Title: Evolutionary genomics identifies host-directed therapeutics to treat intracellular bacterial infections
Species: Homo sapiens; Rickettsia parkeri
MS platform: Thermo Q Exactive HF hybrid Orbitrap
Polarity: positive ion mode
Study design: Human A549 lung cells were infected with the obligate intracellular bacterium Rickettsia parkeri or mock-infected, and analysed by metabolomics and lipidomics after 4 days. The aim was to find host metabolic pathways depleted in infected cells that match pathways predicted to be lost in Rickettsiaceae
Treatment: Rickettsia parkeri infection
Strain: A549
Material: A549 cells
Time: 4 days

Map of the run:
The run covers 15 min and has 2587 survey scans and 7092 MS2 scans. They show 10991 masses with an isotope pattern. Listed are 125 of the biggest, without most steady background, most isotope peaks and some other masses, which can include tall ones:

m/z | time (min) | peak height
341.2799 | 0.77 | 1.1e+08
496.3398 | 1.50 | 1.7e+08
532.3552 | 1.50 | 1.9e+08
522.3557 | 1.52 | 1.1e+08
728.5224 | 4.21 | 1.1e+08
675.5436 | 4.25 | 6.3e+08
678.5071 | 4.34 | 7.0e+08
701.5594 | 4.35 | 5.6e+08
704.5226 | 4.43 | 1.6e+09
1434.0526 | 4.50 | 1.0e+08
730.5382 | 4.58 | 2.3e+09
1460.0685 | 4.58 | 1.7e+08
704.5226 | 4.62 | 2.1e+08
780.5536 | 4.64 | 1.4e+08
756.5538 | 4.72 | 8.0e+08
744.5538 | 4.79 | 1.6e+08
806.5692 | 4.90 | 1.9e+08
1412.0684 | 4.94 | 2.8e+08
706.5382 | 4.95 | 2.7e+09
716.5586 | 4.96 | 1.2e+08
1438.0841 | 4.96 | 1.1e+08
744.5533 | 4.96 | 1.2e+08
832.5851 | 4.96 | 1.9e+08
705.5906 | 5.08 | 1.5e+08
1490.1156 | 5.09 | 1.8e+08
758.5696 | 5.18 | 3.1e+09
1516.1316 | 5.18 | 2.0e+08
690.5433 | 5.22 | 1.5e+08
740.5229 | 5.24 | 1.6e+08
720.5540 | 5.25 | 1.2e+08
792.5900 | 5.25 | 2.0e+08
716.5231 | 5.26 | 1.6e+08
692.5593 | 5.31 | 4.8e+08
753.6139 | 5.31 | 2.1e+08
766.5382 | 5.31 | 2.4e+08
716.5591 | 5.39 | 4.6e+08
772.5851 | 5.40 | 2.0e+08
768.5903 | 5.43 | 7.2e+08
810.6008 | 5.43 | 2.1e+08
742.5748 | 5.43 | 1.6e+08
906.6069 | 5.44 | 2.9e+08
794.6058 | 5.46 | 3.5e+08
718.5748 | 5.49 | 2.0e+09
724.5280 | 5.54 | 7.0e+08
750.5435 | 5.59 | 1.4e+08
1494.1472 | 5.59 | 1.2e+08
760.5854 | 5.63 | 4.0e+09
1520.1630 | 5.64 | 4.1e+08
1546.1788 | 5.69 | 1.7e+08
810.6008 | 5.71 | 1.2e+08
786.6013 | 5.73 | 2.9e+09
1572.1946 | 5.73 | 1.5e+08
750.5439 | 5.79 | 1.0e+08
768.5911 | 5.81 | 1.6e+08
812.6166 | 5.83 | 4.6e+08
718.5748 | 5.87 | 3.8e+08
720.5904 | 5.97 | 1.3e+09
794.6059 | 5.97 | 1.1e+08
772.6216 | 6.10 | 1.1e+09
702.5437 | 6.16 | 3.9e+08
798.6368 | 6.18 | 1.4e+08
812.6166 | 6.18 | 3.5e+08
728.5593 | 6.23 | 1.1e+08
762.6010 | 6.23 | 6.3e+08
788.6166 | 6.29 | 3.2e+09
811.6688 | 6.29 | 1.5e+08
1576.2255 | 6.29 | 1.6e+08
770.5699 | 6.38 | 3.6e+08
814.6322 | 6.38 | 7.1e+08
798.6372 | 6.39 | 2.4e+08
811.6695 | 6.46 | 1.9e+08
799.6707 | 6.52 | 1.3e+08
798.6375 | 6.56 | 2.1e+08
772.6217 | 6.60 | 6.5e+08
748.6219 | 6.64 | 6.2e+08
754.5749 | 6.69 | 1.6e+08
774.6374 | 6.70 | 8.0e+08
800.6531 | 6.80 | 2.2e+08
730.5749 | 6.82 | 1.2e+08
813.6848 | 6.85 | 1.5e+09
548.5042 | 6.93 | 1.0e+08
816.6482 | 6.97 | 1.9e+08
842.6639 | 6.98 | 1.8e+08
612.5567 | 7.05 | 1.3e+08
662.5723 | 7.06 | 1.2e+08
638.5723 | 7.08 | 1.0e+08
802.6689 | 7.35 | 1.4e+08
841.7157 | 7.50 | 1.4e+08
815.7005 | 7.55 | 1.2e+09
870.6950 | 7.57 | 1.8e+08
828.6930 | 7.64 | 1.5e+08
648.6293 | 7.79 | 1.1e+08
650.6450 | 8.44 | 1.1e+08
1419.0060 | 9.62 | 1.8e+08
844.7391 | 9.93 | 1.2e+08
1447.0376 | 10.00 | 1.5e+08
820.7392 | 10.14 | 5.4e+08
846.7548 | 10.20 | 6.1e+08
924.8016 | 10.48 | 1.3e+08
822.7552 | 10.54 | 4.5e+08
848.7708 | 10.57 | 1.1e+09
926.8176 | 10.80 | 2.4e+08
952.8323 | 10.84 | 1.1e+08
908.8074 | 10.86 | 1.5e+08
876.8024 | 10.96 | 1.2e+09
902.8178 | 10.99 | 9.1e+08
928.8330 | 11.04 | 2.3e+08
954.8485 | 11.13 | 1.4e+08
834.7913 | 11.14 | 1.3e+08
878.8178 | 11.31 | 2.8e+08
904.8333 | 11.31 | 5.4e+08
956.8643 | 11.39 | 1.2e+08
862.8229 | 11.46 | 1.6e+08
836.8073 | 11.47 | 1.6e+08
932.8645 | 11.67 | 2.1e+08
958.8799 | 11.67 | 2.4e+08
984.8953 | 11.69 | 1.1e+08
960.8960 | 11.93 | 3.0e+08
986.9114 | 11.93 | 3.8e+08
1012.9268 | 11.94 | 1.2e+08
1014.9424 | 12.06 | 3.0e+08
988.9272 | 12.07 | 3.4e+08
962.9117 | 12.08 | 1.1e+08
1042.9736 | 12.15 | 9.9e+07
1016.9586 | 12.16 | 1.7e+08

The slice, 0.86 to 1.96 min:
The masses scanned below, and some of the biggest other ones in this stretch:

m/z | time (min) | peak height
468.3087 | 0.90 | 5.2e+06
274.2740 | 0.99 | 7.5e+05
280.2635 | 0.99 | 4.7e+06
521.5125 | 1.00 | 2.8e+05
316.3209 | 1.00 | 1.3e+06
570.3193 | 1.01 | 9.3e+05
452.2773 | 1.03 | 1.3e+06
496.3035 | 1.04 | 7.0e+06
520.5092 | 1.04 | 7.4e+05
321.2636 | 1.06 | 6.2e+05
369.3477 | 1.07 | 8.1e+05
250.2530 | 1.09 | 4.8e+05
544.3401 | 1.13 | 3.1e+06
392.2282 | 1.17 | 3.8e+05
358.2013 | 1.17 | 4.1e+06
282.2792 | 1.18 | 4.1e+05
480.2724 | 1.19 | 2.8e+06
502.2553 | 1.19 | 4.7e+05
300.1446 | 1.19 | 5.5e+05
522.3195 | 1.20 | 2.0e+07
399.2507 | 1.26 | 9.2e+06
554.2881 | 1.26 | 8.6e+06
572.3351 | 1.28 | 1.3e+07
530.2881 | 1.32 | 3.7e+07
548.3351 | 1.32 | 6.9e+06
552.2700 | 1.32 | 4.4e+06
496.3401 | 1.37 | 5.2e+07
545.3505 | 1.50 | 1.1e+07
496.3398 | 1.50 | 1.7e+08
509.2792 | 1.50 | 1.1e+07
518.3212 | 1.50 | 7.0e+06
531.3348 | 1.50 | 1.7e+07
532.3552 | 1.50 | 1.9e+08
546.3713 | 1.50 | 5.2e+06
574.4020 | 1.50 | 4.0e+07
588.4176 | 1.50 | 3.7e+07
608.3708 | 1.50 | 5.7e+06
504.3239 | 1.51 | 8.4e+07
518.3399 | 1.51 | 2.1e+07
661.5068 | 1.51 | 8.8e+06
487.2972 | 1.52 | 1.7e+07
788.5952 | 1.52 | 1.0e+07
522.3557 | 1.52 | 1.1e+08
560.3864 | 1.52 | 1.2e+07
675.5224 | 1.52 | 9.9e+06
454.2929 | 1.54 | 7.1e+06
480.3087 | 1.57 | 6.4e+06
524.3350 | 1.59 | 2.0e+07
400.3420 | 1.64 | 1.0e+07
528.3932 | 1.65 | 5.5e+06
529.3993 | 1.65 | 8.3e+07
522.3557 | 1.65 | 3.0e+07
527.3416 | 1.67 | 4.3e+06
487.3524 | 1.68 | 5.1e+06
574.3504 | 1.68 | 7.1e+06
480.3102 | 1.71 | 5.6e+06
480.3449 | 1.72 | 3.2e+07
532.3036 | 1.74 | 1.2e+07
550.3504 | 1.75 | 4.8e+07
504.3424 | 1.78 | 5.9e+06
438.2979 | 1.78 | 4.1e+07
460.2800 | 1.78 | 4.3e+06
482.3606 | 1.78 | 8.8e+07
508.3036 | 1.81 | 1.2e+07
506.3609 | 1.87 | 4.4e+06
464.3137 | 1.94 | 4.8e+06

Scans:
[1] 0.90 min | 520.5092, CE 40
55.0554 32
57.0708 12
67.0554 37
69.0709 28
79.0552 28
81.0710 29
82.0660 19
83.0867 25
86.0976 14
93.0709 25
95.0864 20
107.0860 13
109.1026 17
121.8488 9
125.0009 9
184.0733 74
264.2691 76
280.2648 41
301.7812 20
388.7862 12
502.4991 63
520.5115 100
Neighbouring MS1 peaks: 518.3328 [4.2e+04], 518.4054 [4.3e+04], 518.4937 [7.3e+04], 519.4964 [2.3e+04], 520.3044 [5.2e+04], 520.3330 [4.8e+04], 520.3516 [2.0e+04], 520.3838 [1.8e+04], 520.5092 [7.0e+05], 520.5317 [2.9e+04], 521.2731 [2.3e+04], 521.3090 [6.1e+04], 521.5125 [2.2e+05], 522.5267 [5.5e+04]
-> The fragments point to ceramide: Cer 18:1;O2/16:0, C34H67NO3, [M+H-H2O]+.
Annotated peaks:
520.5115 C34H66NO2+ precursor
280.2648 C18H34NO+
109.1026 C8H13+
107.0860 C8H11+
95.0864 C7H11+
93.0709 C7H9+
83.0867 C6H11+
82.0660 C5H8N+
81.0710 C6H9+
79.0552 C6H7+
69.0709 C5H9+
67.0554 C5H7+
57.0708 C4H9+
55.0554 C4H7+

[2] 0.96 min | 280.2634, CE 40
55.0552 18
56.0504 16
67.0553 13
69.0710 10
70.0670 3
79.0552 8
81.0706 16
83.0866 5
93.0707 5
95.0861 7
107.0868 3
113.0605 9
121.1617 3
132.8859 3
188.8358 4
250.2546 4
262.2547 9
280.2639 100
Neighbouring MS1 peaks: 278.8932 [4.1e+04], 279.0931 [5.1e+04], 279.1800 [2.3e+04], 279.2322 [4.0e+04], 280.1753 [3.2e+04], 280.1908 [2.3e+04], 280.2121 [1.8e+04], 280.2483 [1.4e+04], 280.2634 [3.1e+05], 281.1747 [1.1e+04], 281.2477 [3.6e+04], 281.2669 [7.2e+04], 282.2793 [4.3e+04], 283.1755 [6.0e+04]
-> Ion formula C18H34NO+; adduct and structure open.
Annotated peaks:
280.2639 C18H34NO+ precursor
262.2547 C18H32N+ loss of H2O
250.2546 C17H32N+ loss of CH2O
107.0868 C8H11+ loss of C10H23NO
95.0861 C7H11+ loss of C11H23NO
93.0707 C7H9+ loss of C11H25NO
83.0866 C6H11+ loss of C12H23NO
81.0706 C6H9+ loss of C12H25NO
79.0552 C6H7+
69.0710 C5H9+
67.0553 C5H7+
56.0504 C3H6N+
55.0552 C4H7+

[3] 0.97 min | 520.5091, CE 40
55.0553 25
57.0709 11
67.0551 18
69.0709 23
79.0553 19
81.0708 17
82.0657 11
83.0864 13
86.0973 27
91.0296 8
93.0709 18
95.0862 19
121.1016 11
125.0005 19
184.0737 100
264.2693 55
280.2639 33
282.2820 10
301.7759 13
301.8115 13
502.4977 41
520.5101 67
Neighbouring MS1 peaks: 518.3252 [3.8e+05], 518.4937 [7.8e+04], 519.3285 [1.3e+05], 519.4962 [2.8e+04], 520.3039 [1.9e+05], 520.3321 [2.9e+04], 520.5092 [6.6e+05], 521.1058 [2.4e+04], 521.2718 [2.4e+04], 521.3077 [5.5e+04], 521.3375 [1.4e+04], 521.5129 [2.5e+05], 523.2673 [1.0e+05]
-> Fragments are those of a ceramide. Mass fits Cer 18:1;O2/16:0, C34H67NO3, as [M+H-H2O]+. Double-bond positions are not determined.
Annotated peaks:
520.5101 C34H66NO2+ precursor
282.2820 C18H36NO+
121.1016 C9H13+
95.0862 C7H11+
93.0709 C7H9+
83.0864 C6H11+
82.0657 C5H8N+
81.0708 C6H9+
79.0553 C6H7+
69.0709 C5H9+
67.0551 C5H7+
57.0709 C4H9+
55.0553 C4H7+

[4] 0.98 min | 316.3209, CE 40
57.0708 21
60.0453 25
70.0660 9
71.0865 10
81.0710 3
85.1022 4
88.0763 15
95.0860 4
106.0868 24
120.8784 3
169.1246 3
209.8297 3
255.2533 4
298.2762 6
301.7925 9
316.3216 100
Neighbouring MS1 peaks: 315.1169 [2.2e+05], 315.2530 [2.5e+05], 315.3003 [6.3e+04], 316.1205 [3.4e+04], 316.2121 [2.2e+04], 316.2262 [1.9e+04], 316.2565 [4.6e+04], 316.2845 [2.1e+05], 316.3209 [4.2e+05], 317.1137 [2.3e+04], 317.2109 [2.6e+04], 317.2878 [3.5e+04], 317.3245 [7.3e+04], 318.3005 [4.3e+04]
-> Ion formula C19H42NO2+; adduct and structure open.
Annotated peaks:
316.3216 C19H42NO2+ precursor
95.0860 C7H11+
85.1022 C6H13+
81.0710 C6H9+
71.0865 C5H11+
57.0708 C4H9+

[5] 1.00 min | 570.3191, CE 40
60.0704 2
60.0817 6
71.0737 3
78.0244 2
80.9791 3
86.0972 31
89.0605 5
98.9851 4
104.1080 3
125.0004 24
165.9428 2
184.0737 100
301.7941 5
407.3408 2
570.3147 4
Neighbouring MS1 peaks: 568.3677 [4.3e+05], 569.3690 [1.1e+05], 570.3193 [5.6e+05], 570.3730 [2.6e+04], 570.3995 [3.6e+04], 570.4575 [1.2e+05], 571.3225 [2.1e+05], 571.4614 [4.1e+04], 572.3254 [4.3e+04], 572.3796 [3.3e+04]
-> Ion formula C29H49NO8P+; adduct and structure open. Likely class: Glycerophospholipids.
Annotated peaks:
184.0737 C5H15NO4P+
125.0004 C2H6O4P+
86.0972 C5H12N+
60.0817 C3H10N+

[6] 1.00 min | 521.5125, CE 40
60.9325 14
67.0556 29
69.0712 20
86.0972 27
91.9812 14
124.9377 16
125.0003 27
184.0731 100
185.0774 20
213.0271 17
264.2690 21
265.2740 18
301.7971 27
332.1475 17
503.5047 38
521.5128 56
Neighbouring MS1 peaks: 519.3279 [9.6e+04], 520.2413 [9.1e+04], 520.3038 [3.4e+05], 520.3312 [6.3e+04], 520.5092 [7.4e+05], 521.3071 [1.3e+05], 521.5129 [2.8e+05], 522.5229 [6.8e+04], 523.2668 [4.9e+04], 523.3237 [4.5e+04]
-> Losses from the precursor: H2O to 503.5047. By mass alone: 86.0972 C5H12N+.

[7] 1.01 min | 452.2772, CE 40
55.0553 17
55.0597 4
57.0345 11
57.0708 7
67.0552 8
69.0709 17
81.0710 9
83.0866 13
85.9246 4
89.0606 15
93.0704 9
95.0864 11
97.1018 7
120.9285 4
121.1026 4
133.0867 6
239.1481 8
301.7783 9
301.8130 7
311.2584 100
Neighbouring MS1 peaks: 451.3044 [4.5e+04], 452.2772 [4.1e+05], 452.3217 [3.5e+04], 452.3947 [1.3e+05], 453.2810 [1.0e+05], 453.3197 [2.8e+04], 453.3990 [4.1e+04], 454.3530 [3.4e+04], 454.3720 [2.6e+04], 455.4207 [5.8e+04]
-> lysophosphatidylethanolamine; LPE 16:1; C21H42NO7P; [M+H]+.
Annotated peaks:
133.0867 C6H13O3+
97.1018 C7H13+
95.0864 C7H11+
93.0704 C7H9+
89.0606 C4H9O2+
83.0866 C6H11+
81.0710 C6H9+
69.0709 C5H9+
67.0552 C5H7+
57.0708 C4H9+
57.0345 C3H5O+
55.0553 C4H7+

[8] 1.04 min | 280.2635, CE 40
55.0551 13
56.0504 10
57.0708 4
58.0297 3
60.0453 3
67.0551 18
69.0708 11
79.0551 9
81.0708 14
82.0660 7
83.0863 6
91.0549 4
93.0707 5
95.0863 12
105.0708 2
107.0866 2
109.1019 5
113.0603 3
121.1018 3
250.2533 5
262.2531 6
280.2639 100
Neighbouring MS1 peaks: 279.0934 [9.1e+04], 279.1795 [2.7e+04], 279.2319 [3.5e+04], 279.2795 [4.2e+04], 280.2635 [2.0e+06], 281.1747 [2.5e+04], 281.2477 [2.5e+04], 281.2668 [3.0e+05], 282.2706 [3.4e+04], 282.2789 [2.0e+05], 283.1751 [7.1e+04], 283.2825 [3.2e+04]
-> Ion formula C18H34NO+; adduct and structure open.
Annotated peaks:
280.2639 C18H34NO+ precursor
121.1018 C9H13+ loss of C9H21NO
109.1019 C8H13+ loss of C10H21NO
107.0866 C8H11+ loss of C10H23NO
105.0708 C8H9+
95.0863 C7H11+ loss of C11H23NO
93.0707 C7H9+ loss of C11H25NO
91.0549 C7H7+
83.0863 C6H11+ loss of C12H23NO
82.0660 C5H8N+ loss of C13H26O
81.0708 C6H9+ loss of C12H25NO
79.0551 C6H7+
69.0708 C5H9+
67.0551 C5H7+
60.0453 C2H6NO+
58.0297 C2H4NO+
57.0708 C4H9+
56.0504 C3H6N+
55.0551 C4H7+

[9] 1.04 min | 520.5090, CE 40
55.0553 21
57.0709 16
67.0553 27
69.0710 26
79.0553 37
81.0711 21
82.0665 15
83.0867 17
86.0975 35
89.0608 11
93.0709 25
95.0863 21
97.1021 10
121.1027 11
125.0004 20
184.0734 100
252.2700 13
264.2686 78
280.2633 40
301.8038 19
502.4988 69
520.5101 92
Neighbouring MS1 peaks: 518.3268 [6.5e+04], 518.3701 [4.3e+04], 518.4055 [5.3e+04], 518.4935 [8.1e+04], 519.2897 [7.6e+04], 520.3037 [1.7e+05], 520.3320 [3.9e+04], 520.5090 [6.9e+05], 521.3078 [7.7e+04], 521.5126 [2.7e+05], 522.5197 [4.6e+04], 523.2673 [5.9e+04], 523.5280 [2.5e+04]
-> ceramide; Cer 18:1;O2/16:0; C34H67NO3; [M+H-H2O]+.
Annotated peaks:
520.5101 C34H66NO2+ precursor
252.2700 C17H34N+
121.1027 C9H13+
97.1021 C7H13+
95.0863 C7H11+
93.0709 C7H9+
83.0867 C6H11+
82.0665 C5H8N+
81.0711 C6H9+
79.0553 C6H7+
69.0710 C5H9+
67.0553 C5H7+
57.0709 C4H9+
55.0553 C4H7+

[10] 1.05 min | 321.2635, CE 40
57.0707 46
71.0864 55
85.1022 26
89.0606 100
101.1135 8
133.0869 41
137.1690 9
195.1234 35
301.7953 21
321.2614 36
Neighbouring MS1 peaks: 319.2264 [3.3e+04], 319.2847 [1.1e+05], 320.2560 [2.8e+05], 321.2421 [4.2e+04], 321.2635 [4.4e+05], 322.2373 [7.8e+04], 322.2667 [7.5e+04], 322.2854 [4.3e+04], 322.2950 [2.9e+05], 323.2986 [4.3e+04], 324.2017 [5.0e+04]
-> Ion formula C17H37O5+; adduct and structure open.
Annotated peaks:
195.1234 C8H19O5+ loss of C9H18
85.1022 C6H13+
71.0864 C5H11+
57.0707 C4H9+

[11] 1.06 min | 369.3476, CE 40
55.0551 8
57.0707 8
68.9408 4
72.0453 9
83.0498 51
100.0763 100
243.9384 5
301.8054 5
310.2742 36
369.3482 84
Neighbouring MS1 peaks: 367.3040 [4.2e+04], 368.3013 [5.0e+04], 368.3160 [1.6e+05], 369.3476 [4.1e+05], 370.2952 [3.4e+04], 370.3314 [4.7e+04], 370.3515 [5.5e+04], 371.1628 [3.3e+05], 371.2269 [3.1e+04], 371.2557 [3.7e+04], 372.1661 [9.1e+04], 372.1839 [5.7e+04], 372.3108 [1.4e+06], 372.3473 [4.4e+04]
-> Ion formula C22H45N2O2+; adduct and structure open.
Annotated peaks:
369.3482 C22H45N2O2+ precursor
100.0763 C5H10NO+
83.0498 C5H7O+
72.0453 C3H6NO+
57.0707 C4H9+
55.0551 C4H7+

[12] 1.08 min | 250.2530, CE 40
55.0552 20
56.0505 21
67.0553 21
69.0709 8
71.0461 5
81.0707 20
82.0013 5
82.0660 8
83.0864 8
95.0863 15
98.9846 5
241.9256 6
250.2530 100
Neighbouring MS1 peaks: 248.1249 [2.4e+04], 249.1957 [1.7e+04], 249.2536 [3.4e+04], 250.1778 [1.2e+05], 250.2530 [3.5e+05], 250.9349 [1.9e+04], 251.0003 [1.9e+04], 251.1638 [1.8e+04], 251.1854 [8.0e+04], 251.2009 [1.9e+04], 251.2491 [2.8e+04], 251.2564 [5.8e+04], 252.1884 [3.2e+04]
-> By mass alone: 95.0863 C7H11+, 83.0864 C6H11+, 82.0660 C5H8N+, 81.0707 C6H9+, 67.0553 C5H7+.

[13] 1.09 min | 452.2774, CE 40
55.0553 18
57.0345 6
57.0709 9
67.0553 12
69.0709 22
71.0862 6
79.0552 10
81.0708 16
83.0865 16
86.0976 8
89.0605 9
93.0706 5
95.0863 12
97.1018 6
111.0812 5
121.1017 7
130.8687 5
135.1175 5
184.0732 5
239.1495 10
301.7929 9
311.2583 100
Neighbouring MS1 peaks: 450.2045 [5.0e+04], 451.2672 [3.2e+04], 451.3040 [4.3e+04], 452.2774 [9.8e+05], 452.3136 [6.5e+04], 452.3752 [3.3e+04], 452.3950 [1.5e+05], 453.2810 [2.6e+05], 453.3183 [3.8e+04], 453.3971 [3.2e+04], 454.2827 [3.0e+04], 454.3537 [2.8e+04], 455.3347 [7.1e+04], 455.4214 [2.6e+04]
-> Ion formula C21H43NO7P+; adduct and structure open.
Annotated peaks:
135.1175 C10H15+
121.1017 C9H13+
111.0812 C7H11O+
97.1018 C7H13+
95.0863 C7H11+
93.0706 C7H9+
89.0605 C4H9O2+
86.0976 C5H12N+
83.0865 C6H11+
81.0708 C6H9+
79.0552 C6H7+
71.0862 C5H11+
69.0709 C5H9+
67.0553 C5H7+
57.0709 C4H9+
57.0345 C3H5O+
55.0553 C4H7+

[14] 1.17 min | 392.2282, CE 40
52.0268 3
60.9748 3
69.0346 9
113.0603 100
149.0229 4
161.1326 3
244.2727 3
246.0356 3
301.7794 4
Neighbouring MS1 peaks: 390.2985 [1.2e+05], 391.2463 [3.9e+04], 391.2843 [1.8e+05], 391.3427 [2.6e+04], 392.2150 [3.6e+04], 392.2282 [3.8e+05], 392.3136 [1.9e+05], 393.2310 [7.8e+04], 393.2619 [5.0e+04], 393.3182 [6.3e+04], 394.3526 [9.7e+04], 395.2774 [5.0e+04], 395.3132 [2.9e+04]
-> [M+NH4]+ of C18H30O8; a weak lead is C=C(C)C(=O)OCCOCCOCCOCCOCCOC(=O)C(=C)C or something close to it.
Structure candidates for C18H30O8 [M+NH4]+, most likely first:
0.37 C=C(C)C(=O)OCCOCCOCCOCCOCCOC(=O)C(=C)C
0.63 other
Annotated peaks:
113.0603 C6H9O2+
69.0346 C4H5O+

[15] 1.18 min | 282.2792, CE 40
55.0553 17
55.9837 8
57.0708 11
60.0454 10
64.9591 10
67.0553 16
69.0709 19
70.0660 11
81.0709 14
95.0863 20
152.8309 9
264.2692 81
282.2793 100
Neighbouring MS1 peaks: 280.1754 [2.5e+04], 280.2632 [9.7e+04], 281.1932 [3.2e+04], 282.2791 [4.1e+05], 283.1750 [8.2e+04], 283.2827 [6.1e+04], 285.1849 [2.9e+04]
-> Losses from the precursor: H2O to 264.2692. By mass alone: 95.0863 C7H11+, 81.0709 C6H9+, 70.0660 C4H8N+, 69.0709 C5H9+, 57.0708 C4H9+.

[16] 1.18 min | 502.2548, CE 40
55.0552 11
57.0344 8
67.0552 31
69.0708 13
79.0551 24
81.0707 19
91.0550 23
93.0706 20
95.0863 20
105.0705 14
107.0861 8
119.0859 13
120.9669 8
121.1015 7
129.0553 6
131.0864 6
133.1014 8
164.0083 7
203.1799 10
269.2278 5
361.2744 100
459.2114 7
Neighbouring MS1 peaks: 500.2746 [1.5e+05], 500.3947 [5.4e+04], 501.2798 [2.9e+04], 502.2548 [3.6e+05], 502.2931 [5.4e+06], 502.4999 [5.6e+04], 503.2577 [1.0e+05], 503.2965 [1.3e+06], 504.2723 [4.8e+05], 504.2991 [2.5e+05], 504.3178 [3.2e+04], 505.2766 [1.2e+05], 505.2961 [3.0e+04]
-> Likely the lipid PE 17:1 (C22H42NO8P, [M+Na]+). This ion alone may not settle the call. The spectrum may be mixed.
Annotated peaks:
361.2744 C21H38NaO3+ loss of CH4NO5P
269.2278 C20H29+
203.1799 C15H23+
133.1014 C10H13+
131.0864 C10H11+
129.0553 C6H9O3+
121.1015 C9H13+
119.0859 C9H11+
107.0861 C8H11+
105.0705 C8H9+
95.0863 C7H11+
93.0706 C7H9+
91.0550 C7H7+
81.0707 C6H9+
79.0551 C6H7+
69.0708 C5H9+
67.0552 C5H7+
57.0344 C3H5O+
55.0552 C4H7+

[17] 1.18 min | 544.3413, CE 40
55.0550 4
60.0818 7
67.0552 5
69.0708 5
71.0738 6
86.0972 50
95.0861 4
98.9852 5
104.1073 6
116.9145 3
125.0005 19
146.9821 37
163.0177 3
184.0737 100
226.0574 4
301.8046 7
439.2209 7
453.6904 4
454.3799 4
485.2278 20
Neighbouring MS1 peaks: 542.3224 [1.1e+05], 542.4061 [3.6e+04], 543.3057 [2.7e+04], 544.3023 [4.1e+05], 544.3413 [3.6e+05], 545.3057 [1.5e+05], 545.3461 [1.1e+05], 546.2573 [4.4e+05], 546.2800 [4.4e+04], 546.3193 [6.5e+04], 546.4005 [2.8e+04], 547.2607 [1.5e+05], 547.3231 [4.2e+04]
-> Likely the lipid LPC 20:4 (C28H50NO7P, [M+H]+). The spectrum may be mixed.
Annotated peaks:
184.0737 C5H15NO4P+
125.0005 C2H6O4P+
104.1073 C5H14NO+
98.9852 H4O4P+
86.0972 C5H12N+
69.0708 C5H9+
67.0552 C5H7+
60.0818 C3H10N+
55.0550 C4H7+

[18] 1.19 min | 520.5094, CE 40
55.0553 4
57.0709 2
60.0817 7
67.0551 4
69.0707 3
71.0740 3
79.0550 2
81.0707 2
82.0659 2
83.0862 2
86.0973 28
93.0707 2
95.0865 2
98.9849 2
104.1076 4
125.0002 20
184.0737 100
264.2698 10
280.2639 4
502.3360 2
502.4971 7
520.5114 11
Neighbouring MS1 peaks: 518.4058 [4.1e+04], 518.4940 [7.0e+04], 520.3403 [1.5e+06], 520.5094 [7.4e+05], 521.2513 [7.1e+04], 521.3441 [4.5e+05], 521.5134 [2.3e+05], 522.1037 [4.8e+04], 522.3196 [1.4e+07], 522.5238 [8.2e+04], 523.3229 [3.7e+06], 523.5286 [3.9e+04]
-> By mass alone: 86.0973 C5H12N+, 60.0817 C3H10N+. The spectrum may be mixed.

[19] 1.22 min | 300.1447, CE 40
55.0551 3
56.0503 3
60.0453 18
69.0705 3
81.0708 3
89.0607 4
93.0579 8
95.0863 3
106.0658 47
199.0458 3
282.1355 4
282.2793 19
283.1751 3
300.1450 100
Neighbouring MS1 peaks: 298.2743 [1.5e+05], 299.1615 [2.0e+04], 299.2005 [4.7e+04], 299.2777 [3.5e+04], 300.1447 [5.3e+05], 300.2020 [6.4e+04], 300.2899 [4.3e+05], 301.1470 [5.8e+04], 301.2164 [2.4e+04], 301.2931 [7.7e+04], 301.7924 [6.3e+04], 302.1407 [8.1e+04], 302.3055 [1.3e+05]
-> Tentative composition C14H22NO6+. The call may need more than this one scan.
Structure candidates for C14H21NO6 [M+H]+, most likely first:
0.05 OCC1OC(O)(CNCCc2ccc(O)cc2)C(O)C1O (in silico)
0.05 O=C(CNCCc1ccc(O)cc1)C(O)C(O)C(O)CO (in silico)
0.90 other
Annotated peaks:
300.1450 C14H22NO6+ precursor
282.1355 C14H20NO5+ loss of H2O
106.0658 C7H8N+ loss of C7H14O6
95.0863 C7H11+
93.0579 C6H7N+•
89.0607 C4H9O2+
81.0708 C6H9+
69.0705 C5H9+
60.0453 C2H6NO+
56.0503 C3H6N+
55.0551 C4H7+

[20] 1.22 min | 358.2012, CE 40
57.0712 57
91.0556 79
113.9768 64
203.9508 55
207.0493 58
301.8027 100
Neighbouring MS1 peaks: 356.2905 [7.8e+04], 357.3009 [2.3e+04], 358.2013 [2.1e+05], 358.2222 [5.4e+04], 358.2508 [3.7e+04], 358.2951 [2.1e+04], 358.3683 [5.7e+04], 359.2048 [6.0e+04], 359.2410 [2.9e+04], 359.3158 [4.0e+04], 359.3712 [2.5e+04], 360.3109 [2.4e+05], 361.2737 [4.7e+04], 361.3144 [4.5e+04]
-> Tentative composition C21H28NO4+. This scan alone may not settle the call.

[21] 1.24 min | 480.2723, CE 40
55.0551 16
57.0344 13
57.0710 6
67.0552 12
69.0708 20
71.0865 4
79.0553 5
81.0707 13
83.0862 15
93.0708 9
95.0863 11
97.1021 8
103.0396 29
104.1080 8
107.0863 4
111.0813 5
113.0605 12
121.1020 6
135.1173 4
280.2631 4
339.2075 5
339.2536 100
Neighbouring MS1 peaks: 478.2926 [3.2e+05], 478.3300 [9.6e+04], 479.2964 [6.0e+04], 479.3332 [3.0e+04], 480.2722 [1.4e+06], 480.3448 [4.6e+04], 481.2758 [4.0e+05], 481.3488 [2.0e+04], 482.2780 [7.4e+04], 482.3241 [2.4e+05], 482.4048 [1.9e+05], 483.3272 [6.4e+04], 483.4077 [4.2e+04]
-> Appears at about the same time as scan 16, and together they fit one molecule, C22H42NO8P, as [M+Na]+ there and [M+H]+ here. The ion is then C22H43NO8P+.
Annotated peaks:
121.1020 C9H13+
113.0605 C6H9O2+
111.0813 C7H11O+
107.0863 C8H11+
104.1080 C5H14NO+
103.0396 C4H7O3+
97.1021 C7H13+
95.0863 C7H11+
93.0708 C7H9+
83.0862 C6H11+
81.0707 C6H9+
79.0553 C6H7+
69.0708 C5H9+
67.0552 C5H7+
57.0710 C4H9+
57.0344 C3H5O+
55.0551 C4H7+

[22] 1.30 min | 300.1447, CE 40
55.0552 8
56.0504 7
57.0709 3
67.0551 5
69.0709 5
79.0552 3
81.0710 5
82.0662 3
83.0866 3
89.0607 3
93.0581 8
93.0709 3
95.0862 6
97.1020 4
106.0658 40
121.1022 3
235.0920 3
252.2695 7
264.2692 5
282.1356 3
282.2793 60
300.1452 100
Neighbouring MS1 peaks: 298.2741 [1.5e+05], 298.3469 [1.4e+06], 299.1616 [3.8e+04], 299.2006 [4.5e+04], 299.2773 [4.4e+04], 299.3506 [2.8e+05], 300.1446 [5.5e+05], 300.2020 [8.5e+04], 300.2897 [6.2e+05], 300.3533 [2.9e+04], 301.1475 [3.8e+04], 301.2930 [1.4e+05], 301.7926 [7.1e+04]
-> By mass alone: 121.1022 C9H13+, 106.0658 C7H8N+, 97.1020 C7H13+, 95.0862 C7H11+, 93.0709 C7H9+, 83.0866 C6H11+, 82.0662 C5H8N+, 79.0552 C6H7+, 69.0709 C5H9+, 67.0551 C5H7+, 56.0504 C3H6N+, 55.0552 C4H7+. The spectrum may be mixed.

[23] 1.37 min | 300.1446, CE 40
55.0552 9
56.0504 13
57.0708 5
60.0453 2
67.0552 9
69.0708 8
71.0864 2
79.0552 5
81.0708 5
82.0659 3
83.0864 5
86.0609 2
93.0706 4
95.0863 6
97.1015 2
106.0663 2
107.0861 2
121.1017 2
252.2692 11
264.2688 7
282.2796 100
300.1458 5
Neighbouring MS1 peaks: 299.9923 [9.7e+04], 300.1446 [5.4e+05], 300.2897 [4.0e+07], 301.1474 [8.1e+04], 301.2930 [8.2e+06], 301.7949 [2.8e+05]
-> By mass alone: 95.0863 C7H11+, 83.0864 C6H11+, 81.0708 C6H9+, 79.0552 C6H7+, 69.0708 C5H9+, 67.0552 C5H7+, 57.0708 C4H9+. The spectrum may be mixed.

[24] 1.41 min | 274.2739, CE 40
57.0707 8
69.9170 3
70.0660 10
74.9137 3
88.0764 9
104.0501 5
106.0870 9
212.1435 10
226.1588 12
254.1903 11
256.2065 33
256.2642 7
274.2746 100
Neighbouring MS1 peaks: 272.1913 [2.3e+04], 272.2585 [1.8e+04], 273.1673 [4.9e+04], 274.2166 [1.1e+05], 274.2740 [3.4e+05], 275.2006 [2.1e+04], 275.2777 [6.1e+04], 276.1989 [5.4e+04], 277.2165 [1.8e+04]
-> Ion formula C16H36NO2+; adduct and structure open.

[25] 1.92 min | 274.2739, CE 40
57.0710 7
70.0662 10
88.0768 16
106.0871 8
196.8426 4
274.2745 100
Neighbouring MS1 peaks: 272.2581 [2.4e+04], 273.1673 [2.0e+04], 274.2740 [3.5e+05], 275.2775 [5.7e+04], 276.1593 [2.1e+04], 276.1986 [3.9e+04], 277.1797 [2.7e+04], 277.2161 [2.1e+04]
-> [M+H]+ of C16H35NO2; a weak lead is Lauryldiethanolamine, CCCCCCCCCCCCN(CCO)CCO or something close to it.
Annotated peaks:
274.2745 C16H36NO2+ precursor
106.0871 C4H12NO2+ loss of C12H24
88.0768 C4H10NO+ loss of C12H26O
70.0662 C4H8N+
57.0710 C4H9+

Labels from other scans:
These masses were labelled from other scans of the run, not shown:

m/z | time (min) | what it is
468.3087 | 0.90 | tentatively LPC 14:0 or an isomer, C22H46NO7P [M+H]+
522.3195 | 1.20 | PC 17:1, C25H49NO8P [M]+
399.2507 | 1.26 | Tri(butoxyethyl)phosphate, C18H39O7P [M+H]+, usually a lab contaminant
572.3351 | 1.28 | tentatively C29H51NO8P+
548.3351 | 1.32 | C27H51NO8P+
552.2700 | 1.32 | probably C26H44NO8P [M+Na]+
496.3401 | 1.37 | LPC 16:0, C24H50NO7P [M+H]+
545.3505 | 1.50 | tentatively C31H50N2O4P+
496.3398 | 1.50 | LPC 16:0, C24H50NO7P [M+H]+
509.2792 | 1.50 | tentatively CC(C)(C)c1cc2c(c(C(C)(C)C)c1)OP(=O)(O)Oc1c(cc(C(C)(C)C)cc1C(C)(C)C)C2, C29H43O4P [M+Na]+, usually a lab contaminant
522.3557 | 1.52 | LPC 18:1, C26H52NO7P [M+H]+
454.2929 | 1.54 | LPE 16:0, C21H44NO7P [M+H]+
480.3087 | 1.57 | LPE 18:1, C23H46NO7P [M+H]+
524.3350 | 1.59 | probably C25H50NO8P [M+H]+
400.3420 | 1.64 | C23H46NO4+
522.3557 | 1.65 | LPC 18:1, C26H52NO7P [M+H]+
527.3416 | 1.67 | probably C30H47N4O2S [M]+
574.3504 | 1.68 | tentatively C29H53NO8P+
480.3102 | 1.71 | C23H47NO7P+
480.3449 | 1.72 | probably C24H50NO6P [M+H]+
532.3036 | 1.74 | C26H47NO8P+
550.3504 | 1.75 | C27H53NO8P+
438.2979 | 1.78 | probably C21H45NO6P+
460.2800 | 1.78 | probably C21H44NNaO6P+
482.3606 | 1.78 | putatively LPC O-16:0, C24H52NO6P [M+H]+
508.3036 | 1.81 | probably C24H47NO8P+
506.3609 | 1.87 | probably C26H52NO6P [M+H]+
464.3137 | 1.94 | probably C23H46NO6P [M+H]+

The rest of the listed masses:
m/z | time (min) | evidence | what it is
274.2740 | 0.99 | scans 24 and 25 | tentatively Lauryldiethanolamine or an isomer, C16H35NO2 [M+H]+, usually a lab contaminant
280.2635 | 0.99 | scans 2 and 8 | C18H34NO+
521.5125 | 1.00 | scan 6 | unassigned
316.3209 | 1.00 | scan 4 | C19H42NO2+
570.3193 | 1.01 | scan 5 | C29H49NO8P+
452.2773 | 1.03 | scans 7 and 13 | LPE 16:1, C21H42NO7P [M+H]+
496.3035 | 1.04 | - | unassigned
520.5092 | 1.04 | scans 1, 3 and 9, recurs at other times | Cer 18:1;O2/16:0, C34H67NO3 [M+H-H2O]+ (perhaps background, or a peak's tail)
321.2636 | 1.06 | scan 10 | C17H37O5+
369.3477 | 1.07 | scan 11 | C22H45N2O2+
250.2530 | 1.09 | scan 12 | unassigned
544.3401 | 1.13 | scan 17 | likely LPC 20:4, C28H50NO7P [M+H]+ (the spectrum may be mixed)
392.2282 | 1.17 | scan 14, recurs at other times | tentatively C=C(C)C(=O)OCCOCCOCCOCCOCCOC(=O)C(=C)C or an isomer, C18H30O8 [M+NH4]+, usually a lab contaminant (perhaps background, or a peak's tail)
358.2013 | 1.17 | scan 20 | tentatively C21H28NO4+
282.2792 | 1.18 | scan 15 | unassigned
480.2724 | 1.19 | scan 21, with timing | probably [M+H]+ of the molecule that gives 502.2553 (likely PE 17:1)
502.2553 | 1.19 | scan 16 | likely PE 17:1, C22H42NO8P [M+Na]+ (the spectrum may be mixed)
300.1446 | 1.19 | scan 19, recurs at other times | tentatively C14H22NO6+ (perhaps background, or a peak's tail)
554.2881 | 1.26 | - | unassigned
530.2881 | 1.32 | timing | probably [M+H]+ of the molecule that gives 552.2700 (C26H44NO8P)
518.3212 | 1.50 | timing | probably [M+Na]+ of the molecule that gives 496.3398 (LPC 16:0)
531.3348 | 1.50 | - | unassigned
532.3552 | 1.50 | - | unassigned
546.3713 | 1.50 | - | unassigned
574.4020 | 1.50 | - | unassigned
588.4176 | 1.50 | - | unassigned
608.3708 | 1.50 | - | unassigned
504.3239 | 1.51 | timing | probably [M+NH4]+ of the molecule that gives 509.2792 (C29H43O4P), usually a lab contaminant
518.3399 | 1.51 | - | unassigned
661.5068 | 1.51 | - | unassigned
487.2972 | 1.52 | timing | probably [M+H]+ of the molecule that gives 509.2792 (C29H43O4P), usually a lab contaminant
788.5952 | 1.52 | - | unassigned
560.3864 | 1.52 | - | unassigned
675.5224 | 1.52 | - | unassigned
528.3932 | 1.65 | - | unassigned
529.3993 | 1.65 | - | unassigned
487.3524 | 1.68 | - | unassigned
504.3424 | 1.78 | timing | probably [M+Na]+ of the molecule that gives 482.3606 (putatively LPC O-16:0)

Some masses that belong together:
- At 1.19 min, 2 masses probably come from one molecule, likely PE 17:1 (C22H42NO8P): 502.2553 [M+Na]+ and 480.2724 [M+H]+.
- At 1.32 min, 2 masses probably come from one molecule, C26H44NO8P: 552.2700 [M+Na]+ and 530.2881 [M+H]+.
- At 1.50 min, 2 masses probably come from one molecule, LPC 16:0 (C24H50NO7P): 496.3398 [M+H]+ and 518.3212 [M+Na]+.
- At 1.50 min, 3 masses probably come from one molecule, tentatively CC(C)(C)c1cc2c(c(C(C)(C)C)c1)OP(=O)(O)Oc1c(cc(C(C)(C)C)cc1C(C)(C)C)C2 (C29H43O4P), usually a lab contaminant: 509.2792 [M+Na]+, 487.2972 [M+H]+ and 504.3239 [M+NH4]+.
- At 1.78 min, 2 masses probably come from one molecule, putatively LPC O-16:0 (C24H52NO6P): 482.3606 [M+H]+ and 504.3424 [M+Na]+.